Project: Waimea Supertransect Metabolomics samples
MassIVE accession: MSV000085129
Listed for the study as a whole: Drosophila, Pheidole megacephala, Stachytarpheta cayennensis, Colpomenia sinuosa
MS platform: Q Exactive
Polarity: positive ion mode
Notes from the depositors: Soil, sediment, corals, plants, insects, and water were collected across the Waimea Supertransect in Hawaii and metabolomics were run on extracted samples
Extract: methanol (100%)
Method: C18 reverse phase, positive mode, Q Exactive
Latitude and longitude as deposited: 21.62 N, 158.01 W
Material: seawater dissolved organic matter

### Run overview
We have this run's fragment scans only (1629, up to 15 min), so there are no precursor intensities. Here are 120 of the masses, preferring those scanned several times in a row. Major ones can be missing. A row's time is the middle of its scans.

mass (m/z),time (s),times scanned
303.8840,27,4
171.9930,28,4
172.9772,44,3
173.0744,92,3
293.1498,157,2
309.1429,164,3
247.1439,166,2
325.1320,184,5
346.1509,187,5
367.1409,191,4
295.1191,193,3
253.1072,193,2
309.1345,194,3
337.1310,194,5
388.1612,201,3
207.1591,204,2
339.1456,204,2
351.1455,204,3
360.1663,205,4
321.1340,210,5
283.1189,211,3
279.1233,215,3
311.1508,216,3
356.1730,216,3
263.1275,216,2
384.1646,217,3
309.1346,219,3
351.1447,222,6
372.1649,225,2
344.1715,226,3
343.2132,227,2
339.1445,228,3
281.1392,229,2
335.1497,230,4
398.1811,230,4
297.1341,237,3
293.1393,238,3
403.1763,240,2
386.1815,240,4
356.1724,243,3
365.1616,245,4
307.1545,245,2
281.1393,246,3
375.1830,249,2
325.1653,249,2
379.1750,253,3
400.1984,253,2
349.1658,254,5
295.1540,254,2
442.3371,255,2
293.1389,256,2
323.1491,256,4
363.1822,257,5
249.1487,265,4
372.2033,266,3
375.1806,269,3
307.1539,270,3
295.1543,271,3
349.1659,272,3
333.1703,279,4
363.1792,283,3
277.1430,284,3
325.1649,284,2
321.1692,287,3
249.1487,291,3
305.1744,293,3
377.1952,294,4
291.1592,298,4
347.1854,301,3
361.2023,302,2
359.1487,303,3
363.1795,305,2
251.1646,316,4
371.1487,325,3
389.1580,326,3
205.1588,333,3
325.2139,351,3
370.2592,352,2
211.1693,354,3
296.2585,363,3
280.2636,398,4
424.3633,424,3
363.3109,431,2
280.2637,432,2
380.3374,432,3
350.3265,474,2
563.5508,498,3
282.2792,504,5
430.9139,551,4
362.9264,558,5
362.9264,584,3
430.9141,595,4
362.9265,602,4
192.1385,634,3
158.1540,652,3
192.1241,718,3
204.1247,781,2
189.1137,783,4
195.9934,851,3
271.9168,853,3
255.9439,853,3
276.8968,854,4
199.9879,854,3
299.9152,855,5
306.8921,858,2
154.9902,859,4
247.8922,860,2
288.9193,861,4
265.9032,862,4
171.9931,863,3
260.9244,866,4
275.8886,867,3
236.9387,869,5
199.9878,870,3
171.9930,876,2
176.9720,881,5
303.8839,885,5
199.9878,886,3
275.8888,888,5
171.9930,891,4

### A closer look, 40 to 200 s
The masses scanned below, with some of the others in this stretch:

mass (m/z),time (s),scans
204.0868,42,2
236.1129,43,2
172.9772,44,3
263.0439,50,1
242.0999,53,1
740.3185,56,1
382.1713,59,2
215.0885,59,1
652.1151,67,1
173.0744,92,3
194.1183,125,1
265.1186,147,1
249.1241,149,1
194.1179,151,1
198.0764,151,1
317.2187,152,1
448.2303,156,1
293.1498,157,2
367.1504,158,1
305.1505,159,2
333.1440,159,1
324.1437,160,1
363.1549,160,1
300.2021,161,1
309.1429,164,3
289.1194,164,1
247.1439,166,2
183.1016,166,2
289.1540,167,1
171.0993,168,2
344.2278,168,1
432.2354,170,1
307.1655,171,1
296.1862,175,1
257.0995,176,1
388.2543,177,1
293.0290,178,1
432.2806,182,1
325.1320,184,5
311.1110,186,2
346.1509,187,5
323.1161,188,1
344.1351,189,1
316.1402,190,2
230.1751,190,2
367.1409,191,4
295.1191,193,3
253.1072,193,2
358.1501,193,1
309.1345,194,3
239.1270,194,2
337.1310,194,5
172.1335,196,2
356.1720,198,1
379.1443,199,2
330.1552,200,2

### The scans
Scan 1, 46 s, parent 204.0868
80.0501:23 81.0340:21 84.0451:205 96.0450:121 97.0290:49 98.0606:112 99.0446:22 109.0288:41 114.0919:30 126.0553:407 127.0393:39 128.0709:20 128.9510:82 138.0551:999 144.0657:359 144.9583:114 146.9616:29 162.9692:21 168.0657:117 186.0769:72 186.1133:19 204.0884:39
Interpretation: Ion formula C8H14NO5+; adduct and structure open. Class: Organooxygen compounds. Possibly formed in the source.
Assigned peaks: 84.0451 = C4H6NO+ (C4H8O4 lost); 96.0450 = C5H6NO+ (C3H8O4 lost); 97.0290 = C5H5O2+ (C3H9NO3 lost); 98.0606 = C5H8NO+ (C3H6O4 lost); 109.0288 = C6H5O2+; 126.0553 = C6H8NO2+ (C2H6O3 lost); 138.0551 = C7H8NO2+; 144.0657 = C6H10NO3+ (C2H4O2 lost); 168.0657 = C8H10NO3+ (2 H2O lost); 186.0769 = C8H12NO4+ (H2O lost); 204.0884 = C8H14NO5+ (precursor)

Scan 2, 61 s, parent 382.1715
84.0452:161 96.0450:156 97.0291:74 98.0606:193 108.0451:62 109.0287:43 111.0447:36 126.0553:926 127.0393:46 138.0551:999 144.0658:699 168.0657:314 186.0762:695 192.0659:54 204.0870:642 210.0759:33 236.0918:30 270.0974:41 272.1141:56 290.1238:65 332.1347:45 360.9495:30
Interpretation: Ion C15H28NO10+, likely [M+H]+ of C15H27NO10; structure open. Class: Organooxygen compounds.
Assigned peaks: 84.0452 = C4H6NO+; 96.0450 = C5H6NO+; 97.0291 = C5H5O2+; 98.0606 = C5H8NO+; 108.0451 = C6H6NO+; 109.0287 = C6H5O2+; 126.0553 = C6H8NO2+; 127.0393 = C6H7O3+; 138.0551 = C7H8NO2+; 144.0658 = C6H10NO3+; 168.0657 = C8H10NO3+; 186.0762 = C8H12NO4+ (C7H16O6 lost); 192.0659 = C10H10NO3+; 204.0870 = C8H14NO5+ (C7H14O5 lost); 270.0974 = C12H16NO6+; 272.1141 = C12H18NO6+; 290.1238 = C12H20NO7+ (C3H8O3 lost); 332.1347 = C14H22NO8+

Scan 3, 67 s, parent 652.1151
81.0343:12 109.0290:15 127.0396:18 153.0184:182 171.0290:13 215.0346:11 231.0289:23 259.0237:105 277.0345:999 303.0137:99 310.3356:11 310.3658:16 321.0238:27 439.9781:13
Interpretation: Ion C27H26NO18+, likely [M+NH4]+ of C27H22O18; structure open. Class: Tannins.
Assigned peaks: 153.0184 = C7H5O4+; 259.0237 = C13H7O6+; 277.0345 = C13H9O7+

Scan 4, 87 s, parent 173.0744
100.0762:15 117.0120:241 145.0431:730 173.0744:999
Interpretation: Ion C7H13N2OS+, likely [M+H]+ of C7H12N2OS; structure open.
Assigned peaks: 117.0120 = C3H5N2OS+ (C4H8 lost); 145.0431 = C5H9N2OS+ (C2H4 lost); 173.0744 = C7H13N2OS+ (precursor)
Chance of each structure for C7H12N2OS [M+H]+: 0.13 3-ethyl-2-ethylimino-1,3-thiazolidin-4-one, CCN=C1SCC(=O)N1CC; 0.09 1,3-diethyl-2-sulfanylideneimidazolidin-4-one, CCN1CC(=O)N(CC)C1=S; 0.78 none of these

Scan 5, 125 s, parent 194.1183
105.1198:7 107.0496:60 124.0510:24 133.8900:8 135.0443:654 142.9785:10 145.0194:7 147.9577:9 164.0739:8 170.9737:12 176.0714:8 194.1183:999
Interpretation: Ion formula C11H16NO2+; adduct and structure open.
Assigned peaks: 107.0496 = C7H7O+ (C4H9NO lost); 135.0443 = C8H7O2+ (C3H9N lost); 194.1183 = C11H16NO2+ (precursor)

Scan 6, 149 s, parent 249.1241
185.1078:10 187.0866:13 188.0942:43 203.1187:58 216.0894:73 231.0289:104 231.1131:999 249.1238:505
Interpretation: Ion formula C13H17N2O3+; adduct and structure open.
Assigned peaks: 203.1187 = C12H15N2O+ (CH2O2 lost); 231.1131 = C13H15N2O2+ (H2O lost); 249.1238 = C13H17N2O3+ (precursor)

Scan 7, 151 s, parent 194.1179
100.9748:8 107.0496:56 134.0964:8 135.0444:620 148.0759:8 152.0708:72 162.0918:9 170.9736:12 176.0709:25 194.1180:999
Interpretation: Ion formula C11H16NO2+; adduct and structure open.
Assigned peaks: 107.0496 = C7H7O+ (C4H9NO lost); 135.0444 = C8H7O2+ (C3H9N lost); 152.0708 = C8H10NO2+ (C3H6 lost); 194.1180 = C11H16NO2+ (precursor)
Chance of each structure for C11H16NO2 [M]+: 0.15 (4-carboxyphenyl)methyl-trimethylazanium, C[N+](C)(C)Cc1ccc(C(=O)O)cc1; 0.07 C[N+](C)(C)CC(=O)c1ccc(O)cc1 (in silico); 0.78 none of these

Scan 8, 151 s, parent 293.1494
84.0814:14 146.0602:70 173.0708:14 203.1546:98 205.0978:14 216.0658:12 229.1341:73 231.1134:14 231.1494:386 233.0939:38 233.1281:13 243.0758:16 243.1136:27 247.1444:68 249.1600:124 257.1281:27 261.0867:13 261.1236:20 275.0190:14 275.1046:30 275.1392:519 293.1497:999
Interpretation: Ion C15H21N2O4+, likely [M+H]+ of C15H20N2O4; structure open.
Assigned peaks: 146.0602 = C9H8NO+ (C6H13NO3 lost); 203.1546 = C13H19N2+ (C2H2O4 lost); 229.1341 = C14H17N2O+ (CH2O2 + H2O lost); 231.1494 = C14H19N2O+ (CH2O3 lost); 233.0939 = C12H13N2O3+ (C3H8O lost); 243.1136 = C14H15N2O2+; 247.1444 = C14H19N2O2+ (CH2O2 lost); 249.1600 = C14H21N2O2+ (CO2 lost); 257.1281 = C15H17N2O2+ (2 H2O lost); 275.1392 = C15H19N2O3+ (H2O lost); 293.1497 = C15H21N2O4+ (precursor)

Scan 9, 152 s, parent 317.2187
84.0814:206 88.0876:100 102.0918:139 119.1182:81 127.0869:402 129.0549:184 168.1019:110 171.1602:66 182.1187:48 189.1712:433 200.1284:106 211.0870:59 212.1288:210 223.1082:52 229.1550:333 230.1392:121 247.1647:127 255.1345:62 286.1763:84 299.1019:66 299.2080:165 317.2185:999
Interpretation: C14H29N4O4+ fits the precursor's mass; [M+H]+ of C14H28N4O4. Structure not assigned.
Assigned peaks: 84.0814 = C5H10N+; 88.0876 = C3H10N3+; 102.0918 = C5H12NO+; 119.1182 = C5H15N2O+ (C9H14N2O3 lost); 127.0869 = C6H11N2O+ (C8H18N2O3 lost); 129.0549 = C6H9O3+ (C8H20N4O lost); 168.1019 = C9H14NO2+ (C5H15N3O2 lost); 171.1602 = C8H19N4+ (C6H10O4 lost); 182.1187 = C10H16NO2+ (C4H13N3O2 lost); 189.1712 = C8H21N4O+ (C6H8O3 lost); 200.1284 = C10H18NO3+ (C4H11N3O lost); 212.1288 = C11H18NO3+ (C3H11N3O lost); 229.1550 = C11H21N2O3+ (C3H8N2O lost); 230.1392 = C11H20NO4+ (C3H9N3 lost); 286.1763 = C13H24N3O4+ (CH5N lost); 299.2080 = C14H27N4O3+ (H2O lost); 317.2185 = C14H29N4O4+ (precursor)

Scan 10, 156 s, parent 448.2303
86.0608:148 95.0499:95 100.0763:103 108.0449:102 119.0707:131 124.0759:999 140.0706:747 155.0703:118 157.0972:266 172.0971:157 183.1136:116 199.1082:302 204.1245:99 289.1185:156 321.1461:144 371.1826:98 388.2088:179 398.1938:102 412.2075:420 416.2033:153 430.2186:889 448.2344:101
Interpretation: Losses from the precursor: C2H4O2 to 388.2088. Low-mass fragments fit 119.0707 C5H11O3+, 108.0449 C6H6NO+, 100.0763 C5H10NO+, 95.0499 C6H7O+, 86.0608 C4H8NO+. Ranked ion formulas (unconfirmed): C19H34N3O9+ 0.25. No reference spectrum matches.

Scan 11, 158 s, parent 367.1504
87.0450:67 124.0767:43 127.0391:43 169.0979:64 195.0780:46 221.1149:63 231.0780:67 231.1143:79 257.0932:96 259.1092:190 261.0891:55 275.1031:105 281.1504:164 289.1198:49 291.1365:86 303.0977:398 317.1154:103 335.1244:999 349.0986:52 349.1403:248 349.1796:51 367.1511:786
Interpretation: Ion C17H23N2O7+, likely [M+H]+ of C17H22N2O7; structure open.
Assigned peaks: 87.0450 = C4H7O2+; 124.0767 = C7H10NO+; 127.0391 = C6H7O3+; 169.0979 = C8H13N2O2+ (C9H10O5 lost); 195.0780 = C9H11N2O3+ (C8H12O4 lost); 221.1149 = C8H17N2O5+ (C9H6O2 lost); 231.0780 = C12H11N2O3+ (C5H12O4 lost); 231.1143 = C13H15N2O2+ (C4H8O5 lost); 257.0932 = C14H13N2O3+; 259.1092 = C14H15N2O3+ (C3H8O4 lost); 261.0891 = C13H13N2O4+ (C4H10O3 lost); 275.1031 = C14H15N2O4+ (C3H8O3 lost); 281.1504 = C14H21N2O4+ (C3H2O3 lost); 289.1198 = C15H17N2O4+ (C2H6O3 lost); 303.0977 = C15H15N2O5+; 317.1154 = C16H17N2O5+; 335.1244 = C16H19N2O6+ (CH4O lost); 349.1403 = C17H21N2O6+ (H2O lost); 367.1511 = C17H23N2O7+ (precursor)

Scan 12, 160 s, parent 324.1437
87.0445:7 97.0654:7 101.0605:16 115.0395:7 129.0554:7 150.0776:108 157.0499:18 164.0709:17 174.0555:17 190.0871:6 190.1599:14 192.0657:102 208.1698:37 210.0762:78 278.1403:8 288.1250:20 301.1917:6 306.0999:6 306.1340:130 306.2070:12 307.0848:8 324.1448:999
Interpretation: Ion formula C16H22NO6+; adduct and structure open.
Assigned peaks: 87.0445 = C4H7O2+; 97.0654 = C6H9O+; 101.0605 = C5H9O2+; 115.0395 = C5H7O3+; 129.0554 = C6H9O3+ (C10H13NO3 lost); 157.0499 = C7H9O4+ (C9H13NO2 lost); 164.0709 = C9H10NO2+ (C7H12O4 lost); 174.0555 = C10H8NO2+ (C6H14O4 lost); 190.0871 = C11H12NO2+ (C5H10O4 lost); 190.1599 = C13H20N+ (C3H2O6 lost); 192.0657 = C10H10NO3+ (C6H12O3 lost); 208.1698 = C13H22NO+ (C3O5 lost); 210.0762 = C10H12NO4+ (C6H10O2 lost); 278.1403 = C15H20NO4+ (CH2O2 lost); 288.1250 = C16H18NO4+ (2 H2O lost); 306.1340 = C16H20NO5+ (H2O lost); 324.1448 = C16H22NO6+ (precursor)

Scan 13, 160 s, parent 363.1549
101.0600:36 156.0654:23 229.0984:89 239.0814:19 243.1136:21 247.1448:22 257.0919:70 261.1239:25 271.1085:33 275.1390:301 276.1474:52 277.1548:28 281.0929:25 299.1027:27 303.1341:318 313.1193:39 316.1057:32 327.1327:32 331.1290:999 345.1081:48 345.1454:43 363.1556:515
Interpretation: Ion C18H23N2O6+, likely [M+H]+ of C18H22N2O6; structure open.
Assigned peaks: 229.0984 = C13H13N2O2+ (C5H10O4 lost); 257.0919 = C14H13N2O3+ (C4H10O3 lost); 275.1390 = C15H19N2O3+ (C3H4O3 lost); 303.1341 = C16H19N2O4+ (C2H4O2 lost); 331.1290 = C17H19N2O5+ (CH4O lost); 345.1454 = C18H21N2O5+ (H2O lost); 363.1556 = C18H23N2O6+ (precursor)

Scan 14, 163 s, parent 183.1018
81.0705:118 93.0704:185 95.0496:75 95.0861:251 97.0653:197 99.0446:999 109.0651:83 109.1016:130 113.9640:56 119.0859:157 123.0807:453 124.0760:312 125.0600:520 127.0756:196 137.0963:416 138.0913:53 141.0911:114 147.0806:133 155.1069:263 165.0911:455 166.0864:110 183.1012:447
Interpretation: Ion formula C10H15O3+; adduct and structure open.
Assigned peaks: 81.0705 = C6H9+ (C4H6O3 lost); 93.0704 = C7H9+ (C3H6O3 lost); 95.0496 = C6H7O+ (C4H8O2 lost); 95.0861 = C7H11+ (C3H4O3 lost); 97.0653 = C6H9O+ (C4H6O2 lost); 99.0446 = C5H7O2+ (C5H8O lost); 109.0651 = C7H9O+ (C3H6O2 lost); 109.1016 = C8H13+ (C2H2O3 lost); 119.0859 = C9H11+ (CH2O2 + H2O lost); 123.0807 = C8H11O+ (C2H4O2 lost); 125.0600 = C7H9O2+ (C3H6O lost); 127.0756 = C7H11O2+ (C3H4O lost); 137.0963 = C9H13O+ (CH2O2 lost); 141.0911 = C8H13O2+ (C2H2O lost); 147.0806 = C10H11O+ (2 H2O lost); 155.1069 = C9H15O2+ (CO lost); 165.0911 = C10H13O2+ (H2O lost); 183.1012 = C10H15O3+ (precursor)

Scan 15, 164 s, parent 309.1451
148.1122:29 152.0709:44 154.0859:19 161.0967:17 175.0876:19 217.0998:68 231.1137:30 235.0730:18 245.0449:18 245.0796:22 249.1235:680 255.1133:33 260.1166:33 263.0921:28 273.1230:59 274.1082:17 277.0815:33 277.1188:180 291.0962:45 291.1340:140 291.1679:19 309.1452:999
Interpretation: Ion C15H21N2O5+, likely [M+H]+ of C15H20N2O5; structure open.
Assigned peaks: 148.1122 = C10H14N+ (C5H7NO5 lost); 152.0709 = C8H10NO2+ (C7H11NO3 lost); 231.1137 = C13H15N2O2+ (C2H6O3 lost); 249.1235 = C13H17N2O3+ (C2H4O2 lost); 255.1133 = C15H15N2O2+ (3 H2O lost); 263.0921 = C14H15O5+ (CH6N2 lost); 273.1230 = C15H17N2O3+ (2 H2O lost); 277.1188 = C14H17N2O4+ (CH4O lost); 291.1340 = C15H19N2O4+ (H2O lost); 309.1452 = C15H21N2O5+ (precursor)

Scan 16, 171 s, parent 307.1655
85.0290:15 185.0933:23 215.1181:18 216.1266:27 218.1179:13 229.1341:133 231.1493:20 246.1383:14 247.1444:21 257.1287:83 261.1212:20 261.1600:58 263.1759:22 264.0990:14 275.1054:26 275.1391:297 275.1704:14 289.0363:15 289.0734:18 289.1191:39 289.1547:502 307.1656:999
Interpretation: Ion formula C16H23N2O4+; adduct and structure open.
Assigned peaks: 185.0933 = C8H13N2O3+ (C8H10O lost); 229.1341 = C14H17N2O+ (C2H6O3 lost); 231.1493 = C14H19N2O+ (C2H4O3 lost); 247.1444 = C14H19N2O2+ (C2H4O2 lost); 257.1287 = C15H17N2O2+; 261.1600 = C15H21N2O2+ (CH2O2 lost); 263.1759 = C15H23N2O2+ (CO2 lost); 275.1391 = C15H19N2O3+ (CH4O lost); 289.1547 = C16H21N2O3+ (H2O lost); 307.1656 = C16H23N2O4+ (precursor)

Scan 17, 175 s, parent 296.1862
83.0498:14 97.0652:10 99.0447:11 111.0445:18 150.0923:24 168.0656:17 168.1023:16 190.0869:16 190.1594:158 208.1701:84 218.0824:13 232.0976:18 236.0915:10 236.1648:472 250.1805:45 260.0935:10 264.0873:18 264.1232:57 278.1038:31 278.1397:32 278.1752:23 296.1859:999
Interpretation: Best formula C16H25NO4 as [M+H]+; not identified further.
Assigned peaks: 150.0923 = C9H12NO+ (C7H14O3 lost); 190.1594 = C13H20N+ (C3H6O4 lost); 208.1701 = C13H22NO+ (C3H4O3 lost); 236.1648 = C14H22NO2+ (C2H4O2 lost); 250.1805 = C15H24NO2+ (CH2O2 lost); 278.1752 = C16H24NO3+ (H2O lost); 296.1859 = C16H26NO4+ (precursor)

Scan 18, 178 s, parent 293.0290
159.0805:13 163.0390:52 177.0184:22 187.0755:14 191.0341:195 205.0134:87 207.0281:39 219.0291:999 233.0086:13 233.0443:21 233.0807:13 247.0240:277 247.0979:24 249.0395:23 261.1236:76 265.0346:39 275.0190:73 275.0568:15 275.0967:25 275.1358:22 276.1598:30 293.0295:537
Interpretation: Ion C13H9O8+, likely [M+H]+ of C13H8O8; structure open.
Assigned peaks: 163.0390 = C9H7O3+ (C4H2O5 lost); 191.0341 = C10H7O4+ (C3H2O4 lost); 219.0291 = C11H7O5+ (C2H2O3 lost); 247.0240 = C12H7O6+ (CH2O2 lost); 275.0190 = C13H7O7+ (H2O lost); 293.0295 = C13H9O8+ (precursor)
Chance of each structure for C13H8O8 [M+H]+: 0.15 Brevifolincarboxylic acid, O=C1CC(C(=O)O)c2c1oc(=O)c1cc(O)c(O)c(O)c21; 0.12 O=C(O)C1Cc2c(oc(=O)c3cc(O)c(O)c(O)c23)C1=O; 0.09 O=C(O)Cc1c2c3c(cc(O)c(O)c3oc1=O)C(=O)OC2; 0.64 none of these

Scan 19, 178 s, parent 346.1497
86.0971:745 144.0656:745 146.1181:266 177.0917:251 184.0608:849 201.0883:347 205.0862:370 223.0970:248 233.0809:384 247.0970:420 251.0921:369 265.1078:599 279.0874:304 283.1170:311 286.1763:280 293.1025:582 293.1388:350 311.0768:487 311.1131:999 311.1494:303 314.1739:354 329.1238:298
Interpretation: Ion formula C15H24NO8+; adduct and structure open.
Assigned peaks: 177.0917 = C11H13O2+ (C4H11NO6 lost); 184.0608 = C8H10NO4+ (C7H14O4 lost); 205.0862 = C12H13O3+; 223.0970 = C12H15O4+ (C3H9NO4 lost); 233.0809 = C13H13O4+; 247.0970 = C14H15O4+; 251.0921 = C13H15O5+; 265.1078 = C14H17O5+; 279.0874 = C14H15O6+; 293.1025 = C15H17O6+ (2 H2O + NH3 lost); 311.1131 = C15H19O7+ (H2O + NH3 lost); 329.1238 = C15H21O8+ (NH3 lost)

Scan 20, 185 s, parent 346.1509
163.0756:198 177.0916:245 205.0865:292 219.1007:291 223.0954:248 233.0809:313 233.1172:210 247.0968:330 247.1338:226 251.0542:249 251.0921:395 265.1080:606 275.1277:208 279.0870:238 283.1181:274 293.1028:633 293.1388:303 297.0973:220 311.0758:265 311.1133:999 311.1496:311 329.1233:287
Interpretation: Ion C15H24NO8+, likely [M+NH4]+ of C15H20O8; structure open.
Assigned peaks: 163.0756 = C10H11O2+ (C5H13NO6 lost); 177.0916 = C11H13O2+ (C4H11NO6 lost); 205.0865 = C12H13O3+; 233.0809 = C13H13O4+; 233.1172 = C14H17O3+; 247.0968 = C14H15O4+; 251.0921 = C13H15O5+; 265.1080 = C14H17O5+; 279.0870 = C14H15O6+; 283.1181 = C14H19O6+ (CH5NO2 lost); 293.1028 = C15H17O6+ (2 H2O + NH3 lost); 297.0973 = C14H17O7+; 311.1133 = C15H19O7+ (H2O + NH3 lost); 329.1233 = C15H21O8+ (NH3 lost)

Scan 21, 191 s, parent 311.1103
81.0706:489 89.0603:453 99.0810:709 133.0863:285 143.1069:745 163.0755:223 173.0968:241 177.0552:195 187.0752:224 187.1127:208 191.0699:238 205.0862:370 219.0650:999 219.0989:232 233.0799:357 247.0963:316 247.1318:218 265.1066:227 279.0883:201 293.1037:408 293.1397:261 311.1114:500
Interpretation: Losses from the precursor: CH2O2 to 265.1066. Low-mass fragments fit 133.0863 C6H13O3+, 99.0810 C6H11O+, 89.0603 C4H9O2+, 81.0706 C6H9+. Ranked ion formulas (unconfirmed): C13H20NaO7+ 0.24. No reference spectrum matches.

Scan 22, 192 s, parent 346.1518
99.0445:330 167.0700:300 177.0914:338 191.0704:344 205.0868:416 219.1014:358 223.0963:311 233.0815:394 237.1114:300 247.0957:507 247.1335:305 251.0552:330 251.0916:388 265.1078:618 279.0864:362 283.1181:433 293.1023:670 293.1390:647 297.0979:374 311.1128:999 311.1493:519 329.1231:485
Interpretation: Ion C15H24NO8+, likely [M+NH4]+ of C15H20O8; structure open.
Assigned peaks: 99.0445 = C5H7O2+; 167.0700 = C9H11O3+ (C6H13NO5 lost); 177.0914 = C11H13O2+ (C4H11NO6 lost); 205.0868 = C12H13O3+; 219.1014 = C13H15O3+; 223.0963 = C12H15O4+ (C3H9NO4 lost); 233.0815 = C13H13O4+; 251.0552 = C12H11O6+; 251.0916 = C13H15O5+; 265.1078 = C14H17O5+; 279.0864 = C14H15O6+; 283.1181 = C14H19O6+ (CH5NO2 lost); 293.1023 = C15H17O6+ (2 H2O + NH3 lost); 297.0979 = C14H17O7+; 311.1128 = C15H19O7+ (H2O + NH3 lost); 329.1231 = C15H21O8+ (NH3 lost)

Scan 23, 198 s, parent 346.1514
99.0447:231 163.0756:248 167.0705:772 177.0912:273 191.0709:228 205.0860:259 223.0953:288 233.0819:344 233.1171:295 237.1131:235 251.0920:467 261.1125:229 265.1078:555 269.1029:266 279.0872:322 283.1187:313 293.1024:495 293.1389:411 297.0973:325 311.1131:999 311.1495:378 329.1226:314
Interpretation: Ion C15H24NO8+, likely [M+NH4]+ of C15H20O8; structure open.
Assigned peaks: 99.0447 = C5H7O2+; 163.0756 = C10H11O2+ (C5H13NO6 lost); 167.0705 = C9H11O3+ (C6H13NO5 lost); 177.0912 = C11H13O2+ (C4H11NO6 lost); 205.0860 = C12H13O3+; 233.0819 = C13H13O4+; 233.1171 = C14H17O3+; 237.1131 = C13H17O4+ (C2H7NO4 lost); 251.0920 = C13H15O5+; 265.1078 = C14H17O5+; 269.1029 = C13H17O6+ (C2H7NO2 lost); 279.0872 = C14H15O6+; 283.1187 = C14H19O6+ (CH5NO2 lost); 293.1024 = C15H17O6+ (2 H2O + NH3 lost); 297.0973 = C14H17O7+; 311.1131 = C15H19O7+ (H2O + NH3 lost); 329.1226 = C15H21O8+ (NH3 lost)

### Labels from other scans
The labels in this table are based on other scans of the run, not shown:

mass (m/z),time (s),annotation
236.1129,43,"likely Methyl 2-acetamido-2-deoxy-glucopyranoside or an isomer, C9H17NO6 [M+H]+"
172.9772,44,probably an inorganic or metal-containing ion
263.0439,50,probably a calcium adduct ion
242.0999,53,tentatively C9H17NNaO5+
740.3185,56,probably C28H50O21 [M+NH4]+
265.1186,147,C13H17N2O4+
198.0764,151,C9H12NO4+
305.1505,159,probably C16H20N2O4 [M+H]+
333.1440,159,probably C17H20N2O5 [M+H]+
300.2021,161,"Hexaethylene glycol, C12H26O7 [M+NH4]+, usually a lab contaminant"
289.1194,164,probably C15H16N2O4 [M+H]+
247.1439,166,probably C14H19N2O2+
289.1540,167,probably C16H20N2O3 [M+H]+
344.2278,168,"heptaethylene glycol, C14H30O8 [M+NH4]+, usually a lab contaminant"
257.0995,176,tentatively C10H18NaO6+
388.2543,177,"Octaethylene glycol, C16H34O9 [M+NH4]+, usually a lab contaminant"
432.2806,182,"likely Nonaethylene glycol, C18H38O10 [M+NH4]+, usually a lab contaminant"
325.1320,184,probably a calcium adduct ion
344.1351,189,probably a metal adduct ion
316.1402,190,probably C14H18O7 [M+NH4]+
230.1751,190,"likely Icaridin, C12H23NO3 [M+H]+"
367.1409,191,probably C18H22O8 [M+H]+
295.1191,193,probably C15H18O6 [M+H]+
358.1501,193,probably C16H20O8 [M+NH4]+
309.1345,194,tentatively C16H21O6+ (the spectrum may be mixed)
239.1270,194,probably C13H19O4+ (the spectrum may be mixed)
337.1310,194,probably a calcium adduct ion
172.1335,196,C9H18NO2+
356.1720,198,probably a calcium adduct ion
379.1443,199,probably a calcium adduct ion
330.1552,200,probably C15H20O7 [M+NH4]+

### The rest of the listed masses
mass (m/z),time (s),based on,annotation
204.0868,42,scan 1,C8H14NO5+
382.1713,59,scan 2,probably C15H27NO10 [M+H]+
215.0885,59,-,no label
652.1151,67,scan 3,probably C27H22O18 [M+NH4]+
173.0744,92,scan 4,probably C7H12N2OS [M+H]+
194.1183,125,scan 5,C11H16NO2+
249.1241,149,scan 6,C13H17N2O3+
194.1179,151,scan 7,C11H16NO2+
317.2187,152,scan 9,probably C14H28N4O4 [M+H]+
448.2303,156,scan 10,no label
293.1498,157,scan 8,probably C15H20N2O4 [M+H]+
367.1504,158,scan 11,probably C17H22N2O7 [M+H]+
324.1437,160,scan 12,C16H22NO6+
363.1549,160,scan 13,probably C18H22N2O6 [M+H]+
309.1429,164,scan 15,probably C15H20N2O5 [M+H]+
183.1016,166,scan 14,C10H15O3+
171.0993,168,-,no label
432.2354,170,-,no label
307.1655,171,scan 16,C16H23N2O4+
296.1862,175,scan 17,probably C16H25NO4 [M+H]+
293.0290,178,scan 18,probably C13H8O8 [M+H]+
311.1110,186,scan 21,no label
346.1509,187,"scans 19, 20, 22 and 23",probably C15H20O8 [M+NH4]+
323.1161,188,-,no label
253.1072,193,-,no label